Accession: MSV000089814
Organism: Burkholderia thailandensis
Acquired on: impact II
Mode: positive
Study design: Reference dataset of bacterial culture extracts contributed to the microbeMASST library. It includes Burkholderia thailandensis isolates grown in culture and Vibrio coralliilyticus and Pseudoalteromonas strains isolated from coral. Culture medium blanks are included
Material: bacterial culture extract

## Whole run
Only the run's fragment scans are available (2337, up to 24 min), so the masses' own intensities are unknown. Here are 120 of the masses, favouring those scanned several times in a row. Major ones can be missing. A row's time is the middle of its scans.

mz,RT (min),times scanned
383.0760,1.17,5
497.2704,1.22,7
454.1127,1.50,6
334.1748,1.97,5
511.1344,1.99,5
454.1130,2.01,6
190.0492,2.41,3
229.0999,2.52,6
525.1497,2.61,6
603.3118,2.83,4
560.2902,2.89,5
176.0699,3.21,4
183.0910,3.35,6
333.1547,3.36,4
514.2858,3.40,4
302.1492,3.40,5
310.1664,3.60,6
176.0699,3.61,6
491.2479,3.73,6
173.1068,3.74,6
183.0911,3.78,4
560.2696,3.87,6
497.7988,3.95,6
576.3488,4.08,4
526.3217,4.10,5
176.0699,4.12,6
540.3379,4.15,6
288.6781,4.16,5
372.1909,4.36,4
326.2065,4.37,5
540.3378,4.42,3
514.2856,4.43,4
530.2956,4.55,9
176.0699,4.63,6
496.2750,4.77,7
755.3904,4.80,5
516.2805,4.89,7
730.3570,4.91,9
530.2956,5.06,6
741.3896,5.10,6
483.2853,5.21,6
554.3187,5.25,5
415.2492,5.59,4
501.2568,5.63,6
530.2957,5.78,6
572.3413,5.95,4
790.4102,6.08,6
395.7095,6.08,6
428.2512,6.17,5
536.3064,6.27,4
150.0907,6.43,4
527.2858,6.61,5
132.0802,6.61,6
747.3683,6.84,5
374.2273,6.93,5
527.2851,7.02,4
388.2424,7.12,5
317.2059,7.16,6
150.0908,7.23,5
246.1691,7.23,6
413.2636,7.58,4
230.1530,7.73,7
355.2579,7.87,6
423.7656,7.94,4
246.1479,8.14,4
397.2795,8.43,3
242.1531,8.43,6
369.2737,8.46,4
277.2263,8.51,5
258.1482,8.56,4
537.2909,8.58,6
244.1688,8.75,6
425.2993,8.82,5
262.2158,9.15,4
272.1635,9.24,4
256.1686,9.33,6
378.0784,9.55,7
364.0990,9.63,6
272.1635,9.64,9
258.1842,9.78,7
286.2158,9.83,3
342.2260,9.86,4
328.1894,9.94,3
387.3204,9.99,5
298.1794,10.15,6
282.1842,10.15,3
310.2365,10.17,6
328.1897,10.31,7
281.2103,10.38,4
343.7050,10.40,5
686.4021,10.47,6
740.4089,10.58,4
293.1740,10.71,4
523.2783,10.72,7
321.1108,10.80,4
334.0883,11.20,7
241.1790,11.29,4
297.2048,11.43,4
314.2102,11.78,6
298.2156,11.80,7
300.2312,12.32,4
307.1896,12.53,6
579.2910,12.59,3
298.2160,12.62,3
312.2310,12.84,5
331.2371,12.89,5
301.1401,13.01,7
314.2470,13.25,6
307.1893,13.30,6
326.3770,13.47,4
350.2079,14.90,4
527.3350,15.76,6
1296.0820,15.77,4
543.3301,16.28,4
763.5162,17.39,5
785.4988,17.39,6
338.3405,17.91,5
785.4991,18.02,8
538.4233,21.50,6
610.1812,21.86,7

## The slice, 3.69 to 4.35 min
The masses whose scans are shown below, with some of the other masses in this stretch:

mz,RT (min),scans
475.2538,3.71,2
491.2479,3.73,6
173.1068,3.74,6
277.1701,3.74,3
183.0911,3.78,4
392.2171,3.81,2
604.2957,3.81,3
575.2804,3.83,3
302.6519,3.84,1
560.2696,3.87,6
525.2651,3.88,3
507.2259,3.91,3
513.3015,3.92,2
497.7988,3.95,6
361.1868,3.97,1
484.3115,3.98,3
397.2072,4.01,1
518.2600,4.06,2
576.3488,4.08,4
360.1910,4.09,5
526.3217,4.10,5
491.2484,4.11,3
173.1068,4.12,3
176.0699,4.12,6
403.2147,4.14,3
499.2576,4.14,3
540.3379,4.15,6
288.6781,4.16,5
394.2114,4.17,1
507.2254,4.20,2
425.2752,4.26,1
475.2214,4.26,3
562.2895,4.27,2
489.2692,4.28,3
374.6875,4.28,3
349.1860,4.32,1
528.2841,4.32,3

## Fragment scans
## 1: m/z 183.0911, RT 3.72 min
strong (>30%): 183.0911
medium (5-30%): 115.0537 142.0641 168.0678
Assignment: [M+H]+ of C12H10N2: Harman, Cc1nccc2c1[nH]c1ccccc12. Class: Harmala alkaloids.
Candidates for C12H10N2 [M+H]+, with the chance of each: 0.92 Harman, Cc1nccc2c1[nH]c1ccccc12 | 0.08 something else
Peaks: m/z 115.0537 C9H7+ (loss of C3H4N2) | m/z 142.0641 C10H8N+ (loss of C2H3N) | m/z 168.0678 C11H8N2+• | m/z 183.0911 precursor

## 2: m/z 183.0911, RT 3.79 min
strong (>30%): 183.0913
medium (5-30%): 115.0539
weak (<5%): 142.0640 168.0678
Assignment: [M+H]+ of C12H10N2: Harman, Cc1nccc2c1[nH]c1ccccc12. Class: Harmala alkaloids.
Candidates for C12H10N2 [M+H]+, with the chance of each: 0.92 Harman, Cc1nccc2c1[nH]c1ccccc12 | 0.08 something else
Peaks: m/z 115.0539 C9H7+ (loss of C3H4N2) | m/z 142.0640 C10H8N+ (loss of C2H3N) | m/z 168.0678 C11H8N2+• | m/z 183.0913 precursor

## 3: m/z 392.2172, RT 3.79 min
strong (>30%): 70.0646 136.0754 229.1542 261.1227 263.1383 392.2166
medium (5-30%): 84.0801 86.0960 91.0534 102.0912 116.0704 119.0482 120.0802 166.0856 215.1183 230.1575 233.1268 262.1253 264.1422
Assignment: Likely formula C20H29N3O5 ([M+H]+, ion C20H30N3O5+).
Peaks: m/z 70.0646 C4H8N+ | m/z 84.0801 C5H10N+ | m/z 86.0960 C5H12N+ | m/z 91.0534 C7H7+ | m/z 102.0912 C5H12NO+ | m/z 116.0704 C5H10NO2+ | m/z 119.0482 C8H7O+ | m/z 120.0802 C8H10N+ | m/z 136.0754 C8H10NO+ | m/z 166.0856 C9H12NO2+ | m/z 229.1542 C11H21N2O3+ | m/z 233.1268 C13H17N2O2+ | m/z 261.1227 C14H17N2O3+ | m/z 263.1383 C14H19N2O3+ | m/z 392.2166 precursor

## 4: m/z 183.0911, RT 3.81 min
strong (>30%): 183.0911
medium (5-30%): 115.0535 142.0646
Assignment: Composition C12H11N2+; not identified further.
Peaks: m/z 115.0535 C9H7+ (loss of C3H4N2) | m/z 142.0646 C10H8N+ (loss of C2H3N) | m/z 183.0911 precursor

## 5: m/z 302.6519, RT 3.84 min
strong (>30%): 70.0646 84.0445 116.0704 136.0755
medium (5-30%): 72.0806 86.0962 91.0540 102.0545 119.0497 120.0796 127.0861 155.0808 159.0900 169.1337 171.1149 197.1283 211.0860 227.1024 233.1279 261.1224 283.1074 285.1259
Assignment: Fragments with one fitting formula: 102.0545 C4H8NO2+, 91.0540 C7H7+, 86.0962 C5H12N+, 84.0445 C4H6NO+, 72.0806 C4H10N+, 70.0646 C4H8N+. No confident formula. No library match.

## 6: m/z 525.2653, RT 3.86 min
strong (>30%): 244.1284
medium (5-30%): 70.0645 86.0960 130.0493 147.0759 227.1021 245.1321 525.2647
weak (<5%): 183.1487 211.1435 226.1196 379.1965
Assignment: Composition C23H37N6O8+; not identified further. Class: Polypeptides.
Peaks: m/z 70.0645 C4H8N+ | m/z 86.0960 C5H12N+ | m/z 130.0493 C5H8NO3+ | m/z 147.0759 C5H11N2O3+ | m/z 244.1284 C10H18N3O4+ | m/z 525.2647 precursor

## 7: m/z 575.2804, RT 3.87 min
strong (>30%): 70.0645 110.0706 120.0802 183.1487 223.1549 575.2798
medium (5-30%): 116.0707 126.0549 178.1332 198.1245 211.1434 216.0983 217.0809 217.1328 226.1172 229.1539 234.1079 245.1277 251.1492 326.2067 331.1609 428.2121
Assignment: Likely NC(=O)CCC(NC(=O)C1CCCN1C(=O)C1CCCN1C(=O)C(N)Cc1ccccc1)C(=O)NC(CO)C(=O)O or a close isomer (C27H38N6O8, [M+H]+). Class: Polypeptides.
Peaks: m/z 70.0645 C4H8N+ | m/z 110.0706 C5H8N3+ | m/z 116.0707 C5H10NO2+ | m/z 120.0802 C8H10N+ | m/z 126.0549 C6H8NO2+ | m/z 178.1332 C10H16N3+ | m/z 183.1487 C10H19N2O+ | m/z 211.1434 C11H19N2O2+ | m/z 217.0809 C8H13N2O5+ | m/z 217.1328 C13H17N2O+ | m/z 223.1549 C11H19N4O+ | m/z 226.1172 C10H16N3O3+ | m/z 229.1539 C11H21N2O3+ | m/z 234.1079 C8H16N3O5+ | m/z 245.1277 C14H17N2O2+ | m/z 251.1492 C12H19N4O2+ | m/z 326.2067 C16H28N3O4+ | m/z 428.2121 C18H30N5O7+ | m/z 575.2798 precursor

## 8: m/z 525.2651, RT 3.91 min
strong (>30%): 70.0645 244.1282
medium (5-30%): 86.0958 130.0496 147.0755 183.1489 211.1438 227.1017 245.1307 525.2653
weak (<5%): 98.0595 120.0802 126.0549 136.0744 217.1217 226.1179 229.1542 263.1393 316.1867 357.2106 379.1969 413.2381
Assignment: Likely formula C23H36N6O8 ([M+H]+, ion C23H37N6O8+).
Candidates for C23H36N6O8 [M+H]+, with the chance of each: 0.09 CC(C)CC(NC(=O)CNC(=O)C1CCC(=O)N1)C(=O)N1CCCC1C(=O)NC(CCC(N)=O)C(=O)O (in silico) | 0.04 CCC(C)C(NC(=O)CNC(=O)C1CCC(=O)N1)C(=O)N1CCCC1C(=O)NC(CCC(N)=O)C(=O)O (in silico) | 0.87 something else
Peaks: m/z 70.0645 C4H8N+ | m/z 86.0958 C5H12N+ | m/z 126.0549 C6H8NO2+ | m/z 130.0496 C5H8NO3+ | m/z 147.0755 C5H11N2O3+ | m/z 183.1489 C10H19N2O+ | m/z 211.1438 C11H19N2O2+ | m/z 227.1017 C10H15N2O4+ | m/z 244.1282 C10H18N3O4+ | m/z 413.2381 C19H33N4O6+

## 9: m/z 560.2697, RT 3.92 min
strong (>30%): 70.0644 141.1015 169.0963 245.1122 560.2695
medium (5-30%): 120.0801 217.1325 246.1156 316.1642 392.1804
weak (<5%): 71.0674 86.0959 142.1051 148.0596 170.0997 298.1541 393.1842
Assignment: Likely CC(N)C(=O)N1CCCC1C(=O)NC(Cc1ccccc1)C(=O)N1CCCC1C(=O)NC(CCC(=O)O)C(=O)O or a close isomer (C27H37N5O8, [M+H]+). Class: Polypeptides.
Peaks: m/z 70.0644 C4H8N+ | m/z 120.0801 C8H10N+ | m/z 141.1015 C7H13N2O+ | m/z 169.0963 C8H13N2O2+ | m/z 217.1325 C13H17N2O+ | m/z 245.1122 C10H17N2O5+ | m/z 316.1642 C17H22N3O3+ | m/z 392.1804 C19H26N3O6+ | m/z 560.2695 precursor

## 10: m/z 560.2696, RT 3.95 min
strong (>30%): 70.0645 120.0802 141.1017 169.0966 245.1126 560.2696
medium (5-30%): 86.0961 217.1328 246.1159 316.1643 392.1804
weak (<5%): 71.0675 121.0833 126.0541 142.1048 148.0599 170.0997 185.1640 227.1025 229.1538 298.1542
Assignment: Likely CC(N)C(=O)N1CCCC1C(=O)NC(Cc1ccccc1)C(=O)N1CCCC1C(=O)NC(CCC(=O)O)C(=O)O or a close isomer (C27H37N5O8, [M+H]+).
Peaks: m/z 70.0645 C4H8N+ | m/z 86.0961 C5H12N+ | m/z 120.0802 C8H10N+ | m/z 141.1017 C7H13N2O+ | m/z 169.0966 C8H13N2O2+ | m/z 217.1328 C13H17N2O+ | m/z 245.1126 C10H17N2O5+ | m/z 298.1542 C17H20N3O2+ | m/z 316.1643 C17H22N3O3+ | m/z 392.1804 C19H26N3O6+ | m/z 560.2696 precursor

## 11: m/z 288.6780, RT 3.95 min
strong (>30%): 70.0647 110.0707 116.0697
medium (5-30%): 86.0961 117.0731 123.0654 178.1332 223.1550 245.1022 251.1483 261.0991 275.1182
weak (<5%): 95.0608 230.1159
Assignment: Fragments with one fitting formula: 86.0961 C5H12N+, 70.0647 C4H8N+. No confident formula. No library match.

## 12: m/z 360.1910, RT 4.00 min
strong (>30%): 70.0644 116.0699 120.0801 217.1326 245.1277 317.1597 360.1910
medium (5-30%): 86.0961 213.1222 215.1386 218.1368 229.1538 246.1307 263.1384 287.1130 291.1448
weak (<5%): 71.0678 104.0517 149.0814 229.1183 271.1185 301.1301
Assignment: Likely Phe-Pro-Pro, NC(Cc1ccccc1)C(=O)N1CCCC1C(=O)N1CCCC1C(=O)O or a close isomer (C19H25N3O4, [M+H]+). Class: Polypeptides.
Peaks: m/z 70.0644 C4H8N+ | m/z 86.0961 C5H12N+ | m/z 116.0699 C5H10NO2+ | m/z 120.0801 C8H10N+ | m/z 213.1222 C10H17N2O3+ | m/z 215.1386 C10H19N2O3+ | m/z 217.1326 C13H17N2O+ | m/z 229.1183 C10H17N2O4+ | m/z 229.1538 C11H21N2O3+ | m/z 245.1277 C14H17N2O2+ | m/z 263.1384 C14H19N2O3+ (loss of C5H7NO) | m/z 291.1448 C16H21NO4+• | m/z 317.1597 C18H23NO4+• | m/z 360.1910 precursor

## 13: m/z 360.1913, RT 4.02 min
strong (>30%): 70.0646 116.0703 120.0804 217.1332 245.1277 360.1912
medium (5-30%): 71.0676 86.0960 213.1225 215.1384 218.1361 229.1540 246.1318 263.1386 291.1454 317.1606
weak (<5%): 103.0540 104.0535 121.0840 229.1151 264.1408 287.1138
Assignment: Likely Phe-Pro-Pro, NC(Cc1ccccc1)C(=O)N1CCCC1C(=O)N1CCCC1C(=O)O or a close isomer (C19H25N3O4, [M+H]+). Class: Polypeptides.
Peaks: m/z 70.0646 C4H8N+ | m/z 86.0960 C5H12N+ | m/z 116.0703 C5H10NO2+ | m/z 120.0804 C8H10N+ | m/z 213.1225 C10H17N2O3+ | m/z 215.1384 C10H19N2O3+ | m/z 217.1332 C13H17N2O+ | m/z 229.1540 C11H21N2O3+ | m/z 245.1277 C14H17N2O2+ | m/z 263.1386 C14H19N2O3+ (loss of C5H7NO) | m/z 317.1606 C18H23NO4+• | m/z 360.1912 precursor

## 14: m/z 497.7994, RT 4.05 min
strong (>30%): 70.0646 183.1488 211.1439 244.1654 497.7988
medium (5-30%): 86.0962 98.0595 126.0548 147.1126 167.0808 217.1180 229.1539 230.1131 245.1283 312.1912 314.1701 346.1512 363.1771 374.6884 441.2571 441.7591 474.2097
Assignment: Fragments with one fitting formula: 167.0808 C8H11N2O2+, 147.1126 C6H15N2O2+, 126.0548 C6H8NO2+, 98.0595 C5H8NO+, 86.0962 C5H12N+, 70.0646 C4H8N+. No confident formula. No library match.

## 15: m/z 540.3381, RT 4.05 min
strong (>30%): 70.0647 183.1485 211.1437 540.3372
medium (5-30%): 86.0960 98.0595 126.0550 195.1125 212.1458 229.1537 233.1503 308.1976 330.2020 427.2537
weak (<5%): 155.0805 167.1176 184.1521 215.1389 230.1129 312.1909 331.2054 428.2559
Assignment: Tentatively CCC(C)C(N)C(=O)N1CCCC1C(=O)N1CCCC1C(=O)NC(CC(C)C)C(=O)NC(C(=O)O)C(C)O or a related isomer (C26H45N5O7, [M+H]+). Class: Polypeptides.
Candidates for C26H45N5O7 [M+H]+, with the chance of each: 0.28 CCC(C)C(N)C(=O)N1CCCC1C(=O)N1CCCC1C(=O)NC(CC(C)C)C(=O)NC(C(=O)O)C(C)O | 0.03 CCC(C)C(N)C(=O)N1CCCC1C(=O)N1CCCC1C(=O)NC(C(=O)NC(C(=O)O)C(C)O)C(C)CC (in silico) | 0.03 CC(C)CC(N)C(=O)N1CCCC1C(=O)N1CCCC1C(=O)NC(CC(C)C)C(=O)NC(C(=O)O)C(C)O (in silico) | 0.66 something else
Peaks: m/z 70.0647 C4H8N+ | m/z 86.0960 C5H12N+ | m/z 98.0595 C5H8NO+ | m/z 126.0550 C6H8NO2+ | m/z 155.0805 C7H11N2O2+ | m/z 167.1176 C9H15N2O+ | m/z 183.1485 C10H19N2O+ | m/z 195.1125 C10H15N2O2+ | m/z 211.1437 C11H19N2O2+ | m/z 215.1389 C10H19N2O3+ | m/z 229.1537 C11H21N2O3+ | m/z 230.1129 C9H16N3O4+ | m/z 233.1503 C13H19N3O+• | m/z 308.1976 C18H28O4+• | m/z 312.1909 C15H26N3O4+ | m/z 427.2537 C20H35N4O6+ | m/z 540.3372 precursor

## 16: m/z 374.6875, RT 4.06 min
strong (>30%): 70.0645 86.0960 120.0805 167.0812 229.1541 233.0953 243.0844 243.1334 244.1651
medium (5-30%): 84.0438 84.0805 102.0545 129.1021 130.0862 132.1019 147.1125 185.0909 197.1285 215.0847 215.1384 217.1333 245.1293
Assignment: Fragments with one fitting formula: 167.0812 C8H11N2O2+, 147.1125 C6H15N2O2+, 132.1019 C6H14NO2+, 130.0862 C6H12NO2+, 129.1021 C6H13N2O+, 120.0805 C8H10N+, 102.0545 C4H8NO2+, 86.0960 C5H12N+, 84.0805 C5H10N+, 84.0438 C4H6NO+, 70.0645 C4H8N+. No confident formula. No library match.

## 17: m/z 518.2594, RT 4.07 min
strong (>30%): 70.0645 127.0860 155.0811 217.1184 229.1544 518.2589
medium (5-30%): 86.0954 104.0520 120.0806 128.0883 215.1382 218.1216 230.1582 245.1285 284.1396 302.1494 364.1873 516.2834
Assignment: Likely formula C25H35N5O7 ([M+H]+, ion C25H36N5O7+). Class: Polypeptides.
Candidates for C25H35N5O7 [M+H]+, with the chance of each: 0.19 CC(O)C(NC(=O)C1CCCN1C(=O)C(Cc1ccccc1)NC(=O)C1CCCN1C(=O)CN)C(=O)O (in silico) | 0.03 CC(O)C(NC(=O)C(Cc1ccccc1)NC(=O)C1CCCN1C(=O)CN)C(=O)N1CCCC1C(=O)O (in silico) | 0.78 something else
Peaks: m/z 70.0645 C4H8N+ | m/z 86.0954 C5H12N+ | m/z 120.0806 C8H10N+ | m/z 127.0860 C6H11N2O+ | m/z 155.0811 C7H11N2O2+ | m/z 215.1382 C10H19N2O3+ | m/z 229.1544 C11H21N2O3+ | m/z 302.1494 C16H20N3O3+ | m/z 518.2589 precursor

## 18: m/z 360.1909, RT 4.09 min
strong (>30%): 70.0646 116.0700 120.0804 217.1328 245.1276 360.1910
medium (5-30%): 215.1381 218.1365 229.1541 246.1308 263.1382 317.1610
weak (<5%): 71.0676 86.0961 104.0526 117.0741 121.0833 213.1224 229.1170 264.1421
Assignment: Likely Phe-Pro-Pro, NC(Cc1ccccc1)C(=O)N1CCCC1C(=O)N1CCCC1C(=O)O or a close isomer (C19H25N3O4, [M+H]+). Class: Polypeptides.
Peaks: m/z 70.0646 C4H8N+ | m/z 116.0700 C5H10NO2+ | m/z 120.0804 C8H10N+ | m/z 213.1224 C10H17N2O3+ | m/z 215.1381 C10H19N2O3+ | m/z 217.1328 C13H17N2O+ | m/z 229.1541 C11H21N2O3+ | m/z 245.1276 C14H17N2O2+ | m/z 263.1382 C14H19N2O3+ (loss of C5H7NO) | m/z 360.1910 precursor

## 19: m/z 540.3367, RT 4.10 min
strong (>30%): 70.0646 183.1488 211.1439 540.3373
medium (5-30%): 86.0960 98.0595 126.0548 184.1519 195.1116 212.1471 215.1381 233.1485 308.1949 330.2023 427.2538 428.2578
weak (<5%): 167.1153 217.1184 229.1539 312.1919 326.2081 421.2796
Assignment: Tentatively CCC(C)C(N)C(=O)N1CCCC1C(=O)N1CCCC1C(=O)NC(CC(C)C)C(=O)NC(C(=O)O)C(C)O or a related isomer (C26H45N5O7, [M+H]+). Class: Polypeptides.
Candidates for C26H45N5O7 [M+H]+, with the chance of each: 0.28 CCC(C)C(N)C(=O)N1CCCC1C(=O)N1CCCC1C(=O)NC(CC(C)C)C(=O)NC(C(=O)O)C(C)O | 0.03 CCC(C)C(N)C(=O)N1CCCC1C(=O)N1CCCC1C(=O)NC(C(=O)NC(C(=O)O)C(C)O)C(C)CC (in silico) | 0.03 CC(C)CC(N)C(=O)N1CCCC1C(=O)N1CCCC1C(=O)NC(CC(C)C)C(=O)NC(C(=O)O)C(C)O (in silico) | 0.66 something else
Peaks: m/z 70.0646 C4H8N+ | m/z 86.0960 C5H12N+ | m/z 98.0595 C5H8NO+ | m/z 126.0548 C6H8NO2+ | m/z 183.1488 C10H19N2O+ | m/z 195.1116 C10H15N2O2+ | m/z 211.1439 C11H19N2O2+ | m/z 215.1381 C10H19N2O3+ | m/z 229.1539 C11H21N2O3+ | m/z 233.1485 C10H21N2O4+ | m/z 308.1949 C16H26N3O3+ | m/z 421.2796 C22H37N4O4+ | m/z 427.2538 C20H35N4O6+ | m/z 540.3373 precursor

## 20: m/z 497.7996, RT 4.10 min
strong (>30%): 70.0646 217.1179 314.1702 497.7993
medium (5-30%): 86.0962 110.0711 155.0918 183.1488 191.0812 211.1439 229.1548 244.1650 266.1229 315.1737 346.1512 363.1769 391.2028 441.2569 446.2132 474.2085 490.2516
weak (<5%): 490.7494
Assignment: Fragments with one fitting formula: 155.0918 C6H11N4O+, 110.0711 C5H8N3+, 86.0962 C5H12N+, 70.0646 C4H8N+. No confident formula. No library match.

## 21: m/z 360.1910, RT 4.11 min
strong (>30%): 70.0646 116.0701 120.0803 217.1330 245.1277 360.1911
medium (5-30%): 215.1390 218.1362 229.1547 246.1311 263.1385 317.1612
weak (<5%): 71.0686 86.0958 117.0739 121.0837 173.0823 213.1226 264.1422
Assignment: Likely Phe-Pro-Pro, NC(Cc1ccccc1)C(=O)N1CCCC1C(=O)N1CCCC1C(=O)O or a close isomer (C19H25N3O4, [M+H]+). Class: Polypeptides.
Peaks: m/z 70.0646 C4H8N+ | m/z 116.0701 C5H10NO2+ | m/z 120.0803 C8H10N+ | m/z 215.1390 C10H19N2O3+ | m/z 217.1330 C13H17N2O+ | m/z 245.1277 C14H17N2O2+ | m/z 263.1385 C14H19N2O3+ (loss of C5H7NO) | m/z 360.1911 precursor

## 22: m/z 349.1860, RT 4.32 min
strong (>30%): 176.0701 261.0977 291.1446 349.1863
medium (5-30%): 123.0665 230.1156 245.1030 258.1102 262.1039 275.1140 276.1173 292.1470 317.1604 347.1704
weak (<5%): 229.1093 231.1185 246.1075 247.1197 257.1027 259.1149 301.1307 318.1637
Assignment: Likely formula C17H24N4O4 ([M+H]+, ion C17H25N4O4+).
Candidates for C17H24N4O4 [M+H]+, with the chance of each: 0.19 COCCCOc1c(OC)cc(Cc2cnc(N)nc2N)cc1OC (in silico) | 0.05 COCCOc1ccc(Cc2cnc(N)nc2N)cc1OCCOC | 0.76 something else
Peaks: m/z 123.0665 C5H7N4+ | m/z 176.0701 C10H10NO2+ | m/z 245.1030 C12H13N4O2+ | m/z 261.0977 C12H13N4O3+ (loss of C5H12O) | m/z 275.1140 C15H17NO4+• | m/z 291.1446 C14H19N4O3+ (loss of C3H6O) | m/z 317.1604 C16H21N4O3+ (loss of CH4O) | m/z 349.1863 precursor

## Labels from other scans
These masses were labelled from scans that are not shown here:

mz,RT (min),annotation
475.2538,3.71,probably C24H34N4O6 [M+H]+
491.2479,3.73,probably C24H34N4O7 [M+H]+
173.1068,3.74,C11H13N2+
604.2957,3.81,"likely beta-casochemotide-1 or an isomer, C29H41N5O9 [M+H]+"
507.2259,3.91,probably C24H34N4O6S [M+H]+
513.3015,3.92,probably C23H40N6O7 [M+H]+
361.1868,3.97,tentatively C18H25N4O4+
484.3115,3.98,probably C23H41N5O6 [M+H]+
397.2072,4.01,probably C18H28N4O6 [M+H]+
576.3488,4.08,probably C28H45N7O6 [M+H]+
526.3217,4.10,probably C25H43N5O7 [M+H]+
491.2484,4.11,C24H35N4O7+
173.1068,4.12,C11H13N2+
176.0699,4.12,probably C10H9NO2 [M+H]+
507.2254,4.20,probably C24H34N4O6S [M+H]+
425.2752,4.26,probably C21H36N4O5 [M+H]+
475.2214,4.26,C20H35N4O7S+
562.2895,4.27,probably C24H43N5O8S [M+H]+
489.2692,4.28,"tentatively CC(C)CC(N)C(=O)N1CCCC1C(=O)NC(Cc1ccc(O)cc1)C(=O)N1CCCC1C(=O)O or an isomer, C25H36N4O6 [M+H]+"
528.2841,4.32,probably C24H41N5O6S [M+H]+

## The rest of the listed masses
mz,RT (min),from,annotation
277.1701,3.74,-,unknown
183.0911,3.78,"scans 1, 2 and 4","Harman, C12H10N2 [M+H]+"
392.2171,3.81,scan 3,probably C20H29N3O5 [M+H]+
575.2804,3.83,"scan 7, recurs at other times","likely NC(=O)CCC(NC(=O)C1CCCN1C(=O)C1CCCN1C(=O)C(N)Cc1ccccc1)C(=O)NC(CO)C(=O)O or an isomer, C27H38N6O8 [M+H]+ (perhaps background, or a peak's tail)"
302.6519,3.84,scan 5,unknown
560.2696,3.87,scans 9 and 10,"likely CC(N)C(=O)N1CCCC1C(=O)NC(Cc1ccccc1)C(=O)N1CCCC1C(=O)NC(CCC(=O)O)C(=O)O or an isomer, C27H37N5O8 [M+H]+"
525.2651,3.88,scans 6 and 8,probably C23H36N6O8 [M+H]+
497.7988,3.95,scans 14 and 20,unknown
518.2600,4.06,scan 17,probably C25H35N5O7 [M+H]+
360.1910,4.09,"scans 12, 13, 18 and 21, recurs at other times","likely Phe-Pro-Pro or an isomer, C19H25N3O4 [M+H]+ (perhaps background, or a peak's tail)"
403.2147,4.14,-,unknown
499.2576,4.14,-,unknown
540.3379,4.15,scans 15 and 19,"tentatively CCC(C)C(N)C(=O)N1CCCC1C(=O)N1CCCC1C(=O)NC(CC(C)C)C(=O)NC(C(=O)O)C(C)O or an isomer, C26H45N5O7 [M+H]+"
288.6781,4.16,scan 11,unknown
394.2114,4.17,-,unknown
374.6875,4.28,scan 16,unknown
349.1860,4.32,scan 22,probably C17H24N4O4 [M+H]+